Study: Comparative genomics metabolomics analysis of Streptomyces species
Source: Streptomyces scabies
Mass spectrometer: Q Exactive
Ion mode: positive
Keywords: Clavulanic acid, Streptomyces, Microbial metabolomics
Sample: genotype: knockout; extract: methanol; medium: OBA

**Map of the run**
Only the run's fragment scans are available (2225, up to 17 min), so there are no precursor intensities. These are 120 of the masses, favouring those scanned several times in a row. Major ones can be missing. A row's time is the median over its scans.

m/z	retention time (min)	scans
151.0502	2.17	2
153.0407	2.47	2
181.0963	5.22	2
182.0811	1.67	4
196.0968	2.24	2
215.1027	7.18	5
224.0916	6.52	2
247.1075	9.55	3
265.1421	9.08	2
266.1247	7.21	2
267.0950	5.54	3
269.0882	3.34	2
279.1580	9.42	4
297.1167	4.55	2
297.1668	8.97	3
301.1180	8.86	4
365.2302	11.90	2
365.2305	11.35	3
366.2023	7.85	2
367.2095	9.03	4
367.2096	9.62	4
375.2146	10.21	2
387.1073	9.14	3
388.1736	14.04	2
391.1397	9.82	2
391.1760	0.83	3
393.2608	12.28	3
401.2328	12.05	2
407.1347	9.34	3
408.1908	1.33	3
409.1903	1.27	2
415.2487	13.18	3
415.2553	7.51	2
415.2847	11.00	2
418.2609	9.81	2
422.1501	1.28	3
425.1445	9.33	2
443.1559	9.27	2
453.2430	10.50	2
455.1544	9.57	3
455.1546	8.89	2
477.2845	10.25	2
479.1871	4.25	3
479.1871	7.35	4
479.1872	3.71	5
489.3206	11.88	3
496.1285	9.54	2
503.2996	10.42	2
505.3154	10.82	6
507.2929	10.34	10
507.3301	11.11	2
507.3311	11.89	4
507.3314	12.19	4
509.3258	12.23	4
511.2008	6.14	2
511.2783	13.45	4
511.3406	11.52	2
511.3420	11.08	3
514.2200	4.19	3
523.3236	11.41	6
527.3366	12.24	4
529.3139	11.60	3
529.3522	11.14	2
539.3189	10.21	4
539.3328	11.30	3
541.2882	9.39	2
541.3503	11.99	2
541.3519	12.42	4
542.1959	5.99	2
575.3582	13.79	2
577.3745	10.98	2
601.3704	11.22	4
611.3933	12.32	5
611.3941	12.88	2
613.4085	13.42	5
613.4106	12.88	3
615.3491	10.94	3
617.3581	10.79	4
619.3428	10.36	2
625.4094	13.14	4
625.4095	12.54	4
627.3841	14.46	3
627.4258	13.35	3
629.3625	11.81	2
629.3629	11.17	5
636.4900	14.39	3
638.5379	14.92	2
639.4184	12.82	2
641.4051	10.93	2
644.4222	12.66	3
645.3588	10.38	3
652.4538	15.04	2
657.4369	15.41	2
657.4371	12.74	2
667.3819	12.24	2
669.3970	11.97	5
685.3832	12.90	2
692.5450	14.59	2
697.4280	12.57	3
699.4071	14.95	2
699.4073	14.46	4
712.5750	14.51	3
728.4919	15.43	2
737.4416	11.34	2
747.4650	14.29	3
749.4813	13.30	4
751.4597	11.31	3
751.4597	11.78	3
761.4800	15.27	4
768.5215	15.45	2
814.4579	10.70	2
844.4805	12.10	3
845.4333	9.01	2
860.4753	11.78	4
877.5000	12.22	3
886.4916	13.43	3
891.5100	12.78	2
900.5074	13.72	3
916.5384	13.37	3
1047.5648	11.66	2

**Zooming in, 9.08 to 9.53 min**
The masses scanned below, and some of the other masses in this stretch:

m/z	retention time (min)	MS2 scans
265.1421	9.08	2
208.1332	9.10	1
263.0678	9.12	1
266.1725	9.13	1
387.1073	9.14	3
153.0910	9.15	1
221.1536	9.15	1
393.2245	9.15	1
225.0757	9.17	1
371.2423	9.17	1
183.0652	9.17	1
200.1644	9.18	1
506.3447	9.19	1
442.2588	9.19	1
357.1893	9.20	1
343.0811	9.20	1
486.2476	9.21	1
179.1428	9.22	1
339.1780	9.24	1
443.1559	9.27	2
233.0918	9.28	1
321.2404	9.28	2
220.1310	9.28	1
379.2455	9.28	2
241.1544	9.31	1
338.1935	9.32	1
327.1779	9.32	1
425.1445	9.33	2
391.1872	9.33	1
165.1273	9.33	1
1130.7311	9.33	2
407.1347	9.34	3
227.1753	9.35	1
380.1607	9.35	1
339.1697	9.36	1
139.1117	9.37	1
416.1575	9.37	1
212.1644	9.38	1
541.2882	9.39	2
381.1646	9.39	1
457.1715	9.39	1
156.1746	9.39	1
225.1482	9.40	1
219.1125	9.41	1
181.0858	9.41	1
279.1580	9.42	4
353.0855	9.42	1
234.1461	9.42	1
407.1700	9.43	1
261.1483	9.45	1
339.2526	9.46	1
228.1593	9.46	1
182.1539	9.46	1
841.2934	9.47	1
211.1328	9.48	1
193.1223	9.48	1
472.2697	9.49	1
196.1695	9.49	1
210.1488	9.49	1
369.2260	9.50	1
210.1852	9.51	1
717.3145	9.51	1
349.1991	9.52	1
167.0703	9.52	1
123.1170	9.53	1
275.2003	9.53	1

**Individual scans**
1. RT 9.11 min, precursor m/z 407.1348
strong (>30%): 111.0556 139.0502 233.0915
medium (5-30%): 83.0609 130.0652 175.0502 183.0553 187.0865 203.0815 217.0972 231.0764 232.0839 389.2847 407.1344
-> Ion C21H19N4O5+, likely [M+H]+ of C21H18N4O5; structure open.
Peak assignments: 83.0609 = C4H7N2+ | 111.0556 = C5H7N2O+ | 130.0652 = C9H8N+ | 139.0502 = C6H7N2O2+ | 175.0502 = C9H7N2O2+ | 183.0553 = C11H7N2O+ | 187.0865 = C11H11N2O+ | 203.0815 = C11H11N2O2+ | 217.0972 = C12H13N2O2+ | 231.0764 = C12H11N2O3+ | 233.0915 = C12H13N2O3+ | 407.1344 = C21H19N4O5+ (precursor)

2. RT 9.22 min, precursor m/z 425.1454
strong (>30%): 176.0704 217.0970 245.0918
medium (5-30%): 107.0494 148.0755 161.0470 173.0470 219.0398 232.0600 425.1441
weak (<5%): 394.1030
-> Ion C21H21N4O6+, likely [M+H]+ of C21H20N4O6; structure open. Class: Carboxylic acids and derivatives.
Peak assignments: 107.0494 = C7H7O+ | 148.0755 = C9H10NO+ | 176.0704 = C10H10NO2+ | 217.0970 = C12H13N2O2+ | 219.0398 = C10H7N2O4+ | 232.0600 = C12H10NO4+ | 245.0918 = C13H13N2O3+ | 394.1030 = C20H16N3O6+ | 425.1441 = C21H21N4O6+ (precursor)

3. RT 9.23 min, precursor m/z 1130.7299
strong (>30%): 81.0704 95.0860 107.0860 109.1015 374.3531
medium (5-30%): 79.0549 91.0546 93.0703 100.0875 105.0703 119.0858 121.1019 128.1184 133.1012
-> Ion C58H104N3O18+, likely [M+H]+ of C58H103N3O18; structure open. Class: Macrolides and analogues.
Peak assignments: 79.0549 = C6H7+ | 81.0704 = C6H9+ | 91.0546 = C7H7+ | 93.0703 = C7H9+ | 95.0860 = C7H11+ | 100.0875 = C4H10N3+ | 105.0703 = C8H9+ | 107.0860 = C8H11+ | 109.1015 = C8H13+ | 119.0858 = C9H11+ | 121.1019 = C9H13+ | 128.1184 = C6H14N3+ | 133.1012 = C10H13+ | 374.3531 = C24H44N3+

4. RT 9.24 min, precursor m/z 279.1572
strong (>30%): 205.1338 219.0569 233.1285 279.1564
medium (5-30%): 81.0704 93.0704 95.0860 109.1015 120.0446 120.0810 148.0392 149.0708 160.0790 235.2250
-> Fragments with one fitting formula: 120.0810 C8H10N+, 109.1015 C8H13+, 95.0860 C7H11+, 93.0704 C7H9+, 81.0704 C6H9+.

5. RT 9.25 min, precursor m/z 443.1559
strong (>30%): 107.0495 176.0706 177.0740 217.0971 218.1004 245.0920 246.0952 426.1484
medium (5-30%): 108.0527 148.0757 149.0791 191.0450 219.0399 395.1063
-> Ion formula probably C21H23N4O7+. This ion alone may not settle the call.
Peak assignments: 107.0495 = C7H7O+ | 148.0757 = C9H10NO+ | 176.0706 = C10H10NO2+ | 191.0450 = C9H7N2O3+ | 217.0971 = C12H13N2O2+ | 219.0399 = C10H7N2O4+ | 245.0920 = C13H13N2O3+ | 246.0952 = C8H14N4O5+•

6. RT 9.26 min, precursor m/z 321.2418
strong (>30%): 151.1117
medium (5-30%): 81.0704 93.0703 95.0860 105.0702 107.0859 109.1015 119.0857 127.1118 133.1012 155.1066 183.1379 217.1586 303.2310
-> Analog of FA 18:3;O; mass difference +26.0157, +C2H2. Formula C20H32O3, [M+H]+. The link is tentative.
Peak assignments: 81.0704 = C6H9+ | 93.0703 = C7H9+ | 95.0860 = C7H11+ | 105.0702 = C8H9+ | 107.0859 = C8H11+ | 109.1015 = C8H13+ | 119.0857 = C9H11+ | 133.1012 = C10H13+ | 151.1117 = C10H15O+

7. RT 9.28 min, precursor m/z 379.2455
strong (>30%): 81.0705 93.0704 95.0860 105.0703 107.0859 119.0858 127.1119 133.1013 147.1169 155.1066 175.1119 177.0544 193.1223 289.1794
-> Fragments with one fitting formula: 155.1066 C9H15O2+, 147.1169 C11H15+, 133.1013 C10H13+, 127.1119 C8H15O+, 119.0858 C9H11+, 107.0859 C8H11+, 105.0703 C8H9+, 95.0860 C7H11+, 93.0704 C7H9+.

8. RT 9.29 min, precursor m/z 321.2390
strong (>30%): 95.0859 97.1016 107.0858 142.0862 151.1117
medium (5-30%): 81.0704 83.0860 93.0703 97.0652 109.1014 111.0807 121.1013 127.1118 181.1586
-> Ranked ion formulas (unconfirmed): C15H33N2O5+, score 0.53. Top candidate: [M+H]+ of C15H32N2O5. If C15H33N2O5+: assigned product ions: 181.1586 C12H21O+, 151.1117 C10H15O+, 142.0862 C7H12NO2+, 127.1118 C8H15O+, 121.1013 C9H13+, 111.0807 C7H11O+, 109.1014 C8H13+, 107.0858 C8H11+, 97.1016 C7H13+, 97.0652 C6H9O+, 95.0859 C7H11+, 93.0703 C7H9+, 83.0860 C6H11+, 81.0704 C6H9+.

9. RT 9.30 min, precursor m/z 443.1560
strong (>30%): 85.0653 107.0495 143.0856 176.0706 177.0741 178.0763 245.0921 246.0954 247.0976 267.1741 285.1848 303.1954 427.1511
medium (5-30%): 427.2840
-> Ion formula probably C21H23N4O7+. This ion alone may not settle the call.
Peak assignments: 85.0653 = C5H9O+ | 107.0495 = C7H7O+ | 143.0856 = C11H11+ | 176.0706 = C10H10NO2+ | 245.0921 = C13H13N2O3+ | 246.0954 = C8H14N4O5+• | 267.1741 = C19H23O+

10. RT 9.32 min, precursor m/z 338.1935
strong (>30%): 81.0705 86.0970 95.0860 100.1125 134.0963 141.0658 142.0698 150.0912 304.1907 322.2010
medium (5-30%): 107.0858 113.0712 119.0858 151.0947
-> Fragments with one fitting formula: 134.0963 C9H12N+, 119.0858 C9H11+, 113.0712 C5H9N2O+, 107.0858 C8H11+, 100.1125 C6H14N+, 95.0860 C7H11+, 86.0970 C5H12N+, 81.0705 C6H9+.

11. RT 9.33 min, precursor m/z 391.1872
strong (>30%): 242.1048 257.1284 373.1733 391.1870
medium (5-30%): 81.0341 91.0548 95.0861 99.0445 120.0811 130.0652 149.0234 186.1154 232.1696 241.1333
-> Ion C20H27N2O6+, likely [M+H]+ of C20H26N2O6; structure open.
Peak assignments: 81.0341 = C5H5O+ | 91.0548 = C7H7+ | 95.0861 = C7H11+ | 99.0445 = C5H7O2+ | 120.0811 = C8H10N+ | 130.0652 = C9H8N+ | 149.0234 = C8H5O3+ | 232.1696 = C15H22NO+ | 241.1333 = C15H17N2O+ | 242.1048 = C14H14N2O2+• | 257.1284 = C15H17N2O2+ | 391.1870 = C20H27N2O6+ (precursor)

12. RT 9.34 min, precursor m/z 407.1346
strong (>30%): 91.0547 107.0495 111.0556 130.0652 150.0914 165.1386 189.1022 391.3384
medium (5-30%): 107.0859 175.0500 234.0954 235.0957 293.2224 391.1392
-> Ion C21H19N4O5+, likely [M+H]+ of C21H18N4O5; structure open. A better scan would help confirm this.
Peak assignments: 91.0547 = C7H7+ | 107.0495 = C7H7O+ | 107.0859 = C8H11+ | 111.0556 = C5H7N2O+ | 130.0652 = C9H8N+ | 150.0914 = C9H12NO+ | 175.0500 = C9H7N2O2+ | 189.1022 = C11H13N2O+ | 235.0957 = C11H13N3O3+•

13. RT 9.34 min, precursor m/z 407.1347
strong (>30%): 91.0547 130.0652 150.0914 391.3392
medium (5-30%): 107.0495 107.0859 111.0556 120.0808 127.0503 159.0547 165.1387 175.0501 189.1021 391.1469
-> Ion C21H19N4O5+, likely [M+H]+ of C21H18N4O5; structure open. A better scan would help confirm this.
Peak assignments: 91.0547 = C7H7+ | 107.0495 = C7H7O+ | 107.0859 = C8H11+ | 111.0556 = C5H7N2O+ | 120.0808 = C8H10N+ | 127.0503 = C5H7N2O2+ | 130.0652 = C9H8N+ | 150.0914 = C9H12NO+ | 159.0547 = C9H7N2O+ | 175.0501 = C9H7N2O2+ | 189.1021 = C11H13N2O+

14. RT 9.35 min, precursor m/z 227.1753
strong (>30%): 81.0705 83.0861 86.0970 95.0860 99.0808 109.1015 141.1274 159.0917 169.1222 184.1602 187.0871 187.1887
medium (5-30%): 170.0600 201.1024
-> Ion C12H23N2O2+, likely [M+H]+ of C12H22N2O2; structure open. A better scan would help confirm this.
Chance of each structure for C12H22N2O2 [M+H]+: 1,4-diazacyclotetradecane-2,3-dione, O=C1NCCCCCCCCCCNC1=O (0.07) | CCCCCC=CCCCNC(=O)C(N)=O (in silico) (0.04) | not listed (0.89)
Peak assignments: 81.0705 = C6H9+ | 83.0861 = C6H11+ | 86.0970 = C5H12N+ | 95.0860 = C7H11+ | 99.0808 = C6H11O+ | 109.1015 = C8H13+ | 141.1274 = C9H17O+ | 169.1222 = C10H17O2+

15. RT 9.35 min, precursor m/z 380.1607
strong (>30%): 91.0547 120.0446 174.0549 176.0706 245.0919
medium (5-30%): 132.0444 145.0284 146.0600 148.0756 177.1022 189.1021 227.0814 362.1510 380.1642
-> Ion formula probably C21H22N3O4+.
Peak assignments: 91.0547 = C7H7+ | 120.0446 = C7H6NO+ | 132.0444 = C8H6NO+ | 145.0284 = C9H5O2+ | 146.0600 = C9H8NO+ | 148.0756 = C9H10NO+ | 174.0549 = C10H8NO2+ | 176.0706 = C10H10NO2+ | 177.1022 = C10H13N2O+ | 189.1021 = C11H13N2O+ | 227.0814 = C13H11N2O2+ | 245.0919 = C13H13N2O3+ | 362.1510 = C21H20N3O3+ | 380.1642 = C21H22N3O4+ (precursor)

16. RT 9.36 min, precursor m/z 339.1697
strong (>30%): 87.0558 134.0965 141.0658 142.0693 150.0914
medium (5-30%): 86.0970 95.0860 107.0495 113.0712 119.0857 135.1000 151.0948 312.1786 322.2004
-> Fragments with one fitting formula: 150.0914 C9H12NO+, 141.0658 C6H9N2O2+, 134.0965 C9H12N+, 119.0857 C9H11+, 113.0712 C5H9N2O+, 107.0495 C7H7O+, 95.0860 C7H11+, 87.0558 C3H7N2O+, 86.0970 C5H12N+.

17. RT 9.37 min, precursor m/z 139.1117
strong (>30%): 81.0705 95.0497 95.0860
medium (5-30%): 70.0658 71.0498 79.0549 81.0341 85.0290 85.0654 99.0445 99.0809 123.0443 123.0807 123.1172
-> Losses from the precursor: C5H8 to 71.0498. Fragments with one fitting formula: 123.1172 C9H15+, 123.0807 C8H11O+, 99.0809 C6H11O+, 95.0860 C7H11+, 95.0497 C6H7O+, 85.0654 C5H9O+.

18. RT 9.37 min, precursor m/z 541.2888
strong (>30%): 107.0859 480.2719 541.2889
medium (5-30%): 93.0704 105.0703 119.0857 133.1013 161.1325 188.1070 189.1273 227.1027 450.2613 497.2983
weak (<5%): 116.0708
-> Tentatively COC1CCC=C(C)C(=O)Nc2ccc(O)c(c2)CC(C)CC(OC)C(O)C(C)C=C(C)C1OC(N)=O or a related isomer (C28H42N2O7, [M+Na]+).
Peak assignments: 93.0704 = C7H9+ | 105.0703 = C8H9+ | 107.0859 = C8H11+ | 116.0708 = C5H10NO2+ | 119.0857 = C9H11+ | 133.1013 = C10H13+ | 161.1325 = C12H17+ | 188.1070 = C12H14NO+ | 189.1273 = C13H17O+ | 227.1027 = C10H15N2O4+ | 450.2613 = C26H37NNaO4+ | 480.2719 = C27H39NNaO5+ | 497.2983 = C27H42N2NaO5+ | 541.2889 = C28H42N2NaO7+ (precursor)

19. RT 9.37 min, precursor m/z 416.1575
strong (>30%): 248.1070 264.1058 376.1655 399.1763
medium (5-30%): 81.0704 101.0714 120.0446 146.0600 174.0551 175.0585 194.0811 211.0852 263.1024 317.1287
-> Fragments with one fitting formula: 101.0714 C4H9N2O+, 81.0704 C6H9+.

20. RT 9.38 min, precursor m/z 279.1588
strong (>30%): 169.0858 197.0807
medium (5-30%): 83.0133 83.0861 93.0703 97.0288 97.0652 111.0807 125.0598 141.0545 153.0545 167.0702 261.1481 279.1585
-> Ion formula C16H23O4+; adduct and structure open.
Peak assignments: 83.0133 = C4H3O2+ | 83.0861 = C6H11+ | 93.0703 = C7H9+ | 97.0288 = C5H5O2+ | 97.0652 = C6H9O+ | 111.0807 = C7H11O+ | 125.0598 = C7H9O2+ | 141.0545 = C7H9O3+ | 153.0545 = C8H9O3+ | 167.0702 = C9H11O3+ | 169.0858 = C9H13O3+ | 197.0807 = C10H13O4+ | 261.1481 = C16H21O3+ | 279.1585 = C16H23O4+ (precursor)

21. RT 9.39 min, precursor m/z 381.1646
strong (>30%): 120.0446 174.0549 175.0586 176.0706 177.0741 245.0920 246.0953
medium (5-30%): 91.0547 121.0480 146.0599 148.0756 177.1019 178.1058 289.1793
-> Fragments with one fitting formula: 148.0756 C9H10NO+, 146.0599 C9H8NO+, 91.0547 C7H7+.

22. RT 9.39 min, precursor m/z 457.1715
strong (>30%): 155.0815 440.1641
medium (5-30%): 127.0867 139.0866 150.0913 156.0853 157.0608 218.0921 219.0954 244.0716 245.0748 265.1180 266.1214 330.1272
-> Ion formula probably C22H25N4O7+. This ion alone may not settle the call.

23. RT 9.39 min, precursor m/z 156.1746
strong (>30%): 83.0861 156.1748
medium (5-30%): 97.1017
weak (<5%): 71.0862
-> Ion formula C10H22N+; adduct and structure open.
Peak assignments: 71.0862 = C5H11+ | 83.0861 = C6H11+ | 97.1017 = C7H13+ | 156.1748 = C10H22N+ (precursor)

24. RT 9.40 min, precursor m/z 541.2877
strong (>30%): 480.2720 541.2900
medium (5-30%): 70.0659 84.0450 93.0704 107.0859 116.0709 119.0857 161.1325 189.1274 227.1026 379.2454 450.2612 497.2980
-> Tentatively COC1CCC=C(C)C(=O)Nc2ccc(O)c(c2)CC(C)CC(OC)C(O)C(C)C=C(C)C1OC(N)=O or a related isomer (C28H42N2O7, [M+Na]+).
Peak assignments: 70.0659 = C4H8N+ | 84.0450 = C4H6NO+ | 93.0704 = C7H9+ | 107.0859 = C8H11+ | 116.0709 = C5H10NO2+ | 119.0857 = C9H11+ | 161.1325 = C12H17+ | 189.1274 = C13H17O+ | 227.1026 = C10H15N2O4+ | 450.2612 = C26H37NNaO4+ | 480.2720 = C27H39NNaO5+ | 497.2980 = C27H42N2NaO5+ | 541.2900 = C28H42N2NaO7+ (precursor)

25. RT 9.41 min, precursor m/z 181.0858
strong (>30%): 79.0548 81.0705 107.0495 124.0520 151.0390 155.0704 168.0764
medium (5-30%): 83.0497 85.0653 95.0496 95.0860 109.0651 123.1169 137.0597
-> Ion C10H13O3+, likely [M+H]+ of C10H12O3; structure open.
Peak assignments: 79.0548 = C6H7+ | 81.0705 = C6H9+ | 83.0497 = C5H7O+ | 85.0653 = C5H9O+ | 95.0496 = C6H7O+ | 95.0860 = C7H11+ | 107.0495 = C7H7O+ | 109.0651 = C7H9O+ | 124.0520 = C7H8O2+• | 137.0597 = C8H9O2+ | 151.0390 = C8H7O3+ | 155.0704 = C8H11O3+

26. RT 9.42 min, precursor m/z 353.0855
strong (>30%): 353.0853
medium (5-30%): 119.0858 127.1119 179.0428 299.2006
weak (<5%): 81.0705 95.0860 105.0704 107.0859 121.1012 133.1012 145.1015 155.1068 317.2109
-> Fragments with one fitting formula: 155.1068 C9H15O2+, 145.1015 C11H13+, 133.1012 C10H13+, 127.1119 C8H15O+, 121.1012 C9H13+, 119.0858 C9H11+, 107.0859 C8H11+, 105.0704 C8H9+, 95.0860 C7H11+, 81.0705 C6H9+.

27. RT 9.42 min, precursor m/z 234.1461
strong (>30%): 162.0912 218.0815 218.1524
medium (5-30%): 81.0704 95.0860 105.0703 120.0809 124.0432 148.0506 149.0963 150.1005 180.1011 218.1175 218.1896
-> Ion formula C12H21NNaO2+; adduct and structure open. This ion alone may not settle the call.

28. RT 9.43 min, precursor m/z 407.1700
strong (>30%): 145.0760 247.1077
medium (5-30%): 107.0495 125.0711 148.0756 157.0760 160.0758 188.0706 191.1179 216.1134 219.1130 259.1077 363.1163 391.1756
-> Fragments with one fitting formula: 157.0760 C10H9N2+, 148.0756 C9H10NO+, 145.0760 C9H9N2+, 125.0711 C6H9N2O+, 107.0495 C7H7O+.

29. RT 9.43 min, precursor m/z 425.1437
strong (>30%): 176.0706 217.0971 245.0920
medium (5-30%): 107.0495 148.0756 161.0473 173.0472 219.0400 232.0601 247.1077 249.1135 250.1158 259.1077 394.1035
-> Ion C21H21N4O6+, likely [M+H]+ of C21H20N4O6; structure open. Class: Carboxylic acids and derivatives.
Peak assignments: 107.0495 = C7H7O+ | 148.0756 = C9H10NO+ | 176.0706 = C10H10NO2+ | 217.0971 = C12H13N2O2+ | 219.0400 = C10H7N2O4+ | 232.0601 = C12H10NO4+ | 245.0920 = C13H13N2O3+ | 247.1077 = C13H15N2O3+ | 249.1135 = C15H13N4+ | 259.1077 = C14H15N2O3+ | 394.1035 = C20H16N3O6+

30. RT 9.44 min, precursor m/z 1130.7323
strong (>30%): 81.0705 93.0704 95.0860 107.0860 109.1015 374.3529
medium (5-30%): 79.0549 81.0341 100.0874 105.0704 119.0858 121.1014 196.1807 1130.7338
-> Ion C58H104N3O18+, likely [M+H]+ of C58H103N3O18; structure open. Class: Macrolides and analogues.
Peak assignments: 79.0549 = C6H7+ | 81.0341 = C5H5O+ | 81.0705 = C6H9+ | 93.0704 = C7H9+ | 95.0860 = C7H11+ | 100.0874 = C4H10N3+ | 105.0704 = C8H9+ | 107.0860 = C8H11+ | 109.1015 = C8H13+ | 119.0858 = C9H11+ | 121.1014 = C9H13+ | 196.1807 = C11H22N3+ | 374.3529 = C24H44N3+ | 1130.7338 = C58H104N3O18+ (precursor)

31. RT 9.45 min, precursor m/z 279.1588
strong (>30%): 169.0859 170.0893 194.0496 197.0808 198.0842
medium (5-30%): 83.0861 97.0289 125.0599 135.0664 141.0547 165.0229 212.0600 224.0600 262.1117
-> Ion C16H23O4+, likely [M+H]+ of C16H22O4; structure open. Much of the strong signal is not assigned to this ion.

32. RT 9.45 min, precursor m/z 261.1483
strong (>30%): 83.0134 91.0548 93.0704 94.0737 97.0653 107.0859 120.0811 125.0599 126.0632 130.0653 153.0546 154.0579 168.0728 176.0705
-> Fragments with one fitting formula: 153.0546 C8H9O3+, 125.0599 C7H9O2+, 107.0859 C8H11+, 97.0653 C6H9O+, 93.0704 C7H9+, 91.0548 C7H7+, 83.0134 C4H3O2+.

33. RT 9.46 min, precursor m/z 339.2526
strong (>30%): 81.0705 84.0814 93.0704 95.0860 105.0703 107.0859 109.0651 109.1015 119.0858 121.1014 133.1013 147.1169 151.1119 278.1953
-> Fragments with one fitting formula: 151.1119 C10H15O+, 147.1169 C11H15+, 133.1013 C10H13+, 121.1014 C9H13+, 119.0858 C9H11+, 109.1015 C8H13+, 109.0651 C7H9O+, 107.0859 C8H11+, 105.0703 C8H9+, 95.0860 C7H11+, 93.0704 C7H9+, 84.0814 C5H10N+.

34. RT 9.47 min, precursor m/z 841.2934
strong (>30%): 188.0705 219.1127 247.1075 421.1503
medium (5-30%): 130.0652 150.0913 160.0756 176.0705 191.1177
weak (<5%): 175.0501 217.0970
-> Ion formula probably C44H41N8O10+. This ion alone may not settle the call.
Peak assignments: 130.0652 = C9H8N+ | 150.0913 = C9H12NO+ | 160.0756 = C10H10NO+ | 175.0501 = C9H7N2O2+ | 176.0705 = C10H10NO2+ | 188.0705 = C11H10NO2+ | 191.1177 = C11H15N2O+ | 217.0970 = C12H13N2O2+ | 219.1127 = C12H15N2O2+ | 247.1075 = C13H15N2O3+

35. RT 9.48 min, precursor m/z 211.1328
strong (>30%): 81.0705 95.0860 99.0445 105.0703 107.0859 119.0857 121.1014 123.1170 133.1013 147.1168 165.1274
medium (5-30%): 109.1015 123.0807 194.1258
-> Ion formula C12H19O3+; adduct and structure open.
Peak assignments: 81.0705 = C6H9+ | 95.0860 = C7H11+ | 99.0445 = C5H7O2+ | 105.0703 = C8H9+ | 107.0859 = C8H11+ | 109.1015 = C8H13+ | 119.0857 = C9H11+ | 121.1014 = C9H13+ | 123.0807 = C8H11O+ | 123.1170 = C9H15+ | 133.1013 = C10H13+ | 147.1168 = C11H15+ | 165.1274 = C11H17O+

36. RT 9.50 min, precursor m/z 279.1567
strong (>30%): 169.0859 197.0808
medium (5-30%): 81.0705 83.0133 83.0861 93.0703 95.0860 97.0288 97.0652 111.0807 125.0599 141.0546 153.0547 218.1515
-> Ion C14H24NaO4+, likely [M+Na]+ of C14H24O4; structure open. A better scan would help confirm this.
Peak assignments: 81.0705 = C6H9+ | 83.0133 = C4H3O2+ | 83.0861 = C6H11+ | 93.0703 = C7H9+ | 95.0860 = C7H11+ | 97.0288 = C5H5O2+ | 97.0652 = C6H9O+ | 111.0807 = C7H11O+ | 125.0599 = C7H9O2+ | 141.0546 = C7H9O3+ | 153.0547 = C8H9O3+ | 169.0859 = C9H13O3+

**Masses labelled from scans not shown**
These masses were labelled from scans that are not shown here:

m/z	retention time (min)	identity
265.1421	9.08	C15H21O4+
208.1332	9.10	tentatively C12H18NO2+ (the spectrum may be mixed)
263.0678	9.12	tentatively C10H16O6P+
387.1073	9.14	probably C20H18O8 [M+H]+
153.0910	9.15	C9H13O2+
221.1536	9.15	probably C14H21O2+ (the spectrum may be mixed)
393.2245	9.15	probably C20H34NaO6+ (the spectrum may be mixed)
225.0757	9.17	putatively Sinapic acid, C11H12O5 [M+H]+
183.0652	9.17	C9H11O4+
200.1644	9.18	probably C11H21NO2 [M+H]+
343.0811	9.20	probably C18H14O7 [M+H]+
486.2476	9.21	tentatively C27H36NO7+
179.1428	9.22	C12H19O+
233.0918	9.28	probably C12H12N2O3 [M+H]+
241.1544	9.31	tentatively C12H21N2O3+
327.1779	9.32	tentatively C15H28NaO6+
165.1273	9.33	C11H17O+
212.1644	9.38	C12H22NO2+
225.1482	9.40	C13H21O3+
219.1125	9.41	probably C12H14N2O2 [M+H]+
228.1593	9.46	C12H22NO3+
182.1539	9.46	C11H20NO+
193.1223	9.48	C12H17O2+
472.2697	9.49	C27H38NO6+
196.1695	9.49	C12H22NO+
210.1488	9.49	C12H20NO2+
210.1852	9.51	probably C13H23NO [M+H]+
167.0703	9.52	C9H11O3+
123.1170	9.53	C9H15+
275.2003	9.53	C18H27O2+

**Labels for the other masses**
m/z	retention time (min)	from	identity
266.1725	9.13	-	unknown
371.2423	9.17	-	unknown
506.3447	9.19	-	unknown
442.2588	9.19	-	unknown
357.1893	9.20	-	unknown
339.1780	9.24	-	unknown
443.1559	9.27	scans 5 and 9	tentatively C21H23N4O7+
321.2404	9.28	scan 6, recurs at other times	probably C20H32O3 [M+H]+ (perhaps background, or a peak's tail)
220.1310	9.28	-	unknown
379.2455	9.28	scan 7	unknown
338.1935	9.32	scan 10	unknown
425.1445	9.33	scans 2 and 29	probably C21H20N4O6 [M+H]+
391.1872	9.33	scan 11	probably C20H26N2O6 [M+H]+
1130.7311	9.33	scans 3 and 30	probably C58H103N3O18 [M+H]+
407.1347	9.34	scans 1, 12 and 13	probably C21H18N4O5 [M+H]+
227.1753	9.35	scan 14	probably C12H22N2O2 [M+H]+
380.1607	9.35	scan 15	tentatively C21H22N3O4+
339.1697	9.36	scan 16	unknown
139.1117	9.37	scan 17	unknown
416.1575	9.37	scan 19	unknown
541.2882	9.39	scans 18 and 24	tentatively COC1CCC=C(C)C(=O)Nc2ccc(O)c(c2)CC(C)CC(OC)C(O)C(C)C=C(C)C1OC(N)=O or an isomer, C28H42N2O7 [M+Na]+
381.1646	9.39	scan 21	unknown
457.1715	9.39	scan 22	tentatively C22H25N4O7+
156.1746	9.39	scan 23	C10H22N+
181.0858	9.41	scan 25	probably C10H12O3 [M+H]+
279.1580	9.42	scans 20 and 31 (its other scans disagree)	probably C16H22O4 [M+H]+ (the spectrum may be mixed)
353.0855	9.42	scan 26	unknown
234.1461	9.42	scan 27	probably C12H21NNaO2+
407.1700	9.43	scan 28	unknown
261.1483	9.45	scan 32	unknown
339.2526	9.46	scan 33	unknown
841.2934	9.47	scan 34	tentatively C44H41N8O10+
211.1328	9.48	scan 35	C12H19O3+
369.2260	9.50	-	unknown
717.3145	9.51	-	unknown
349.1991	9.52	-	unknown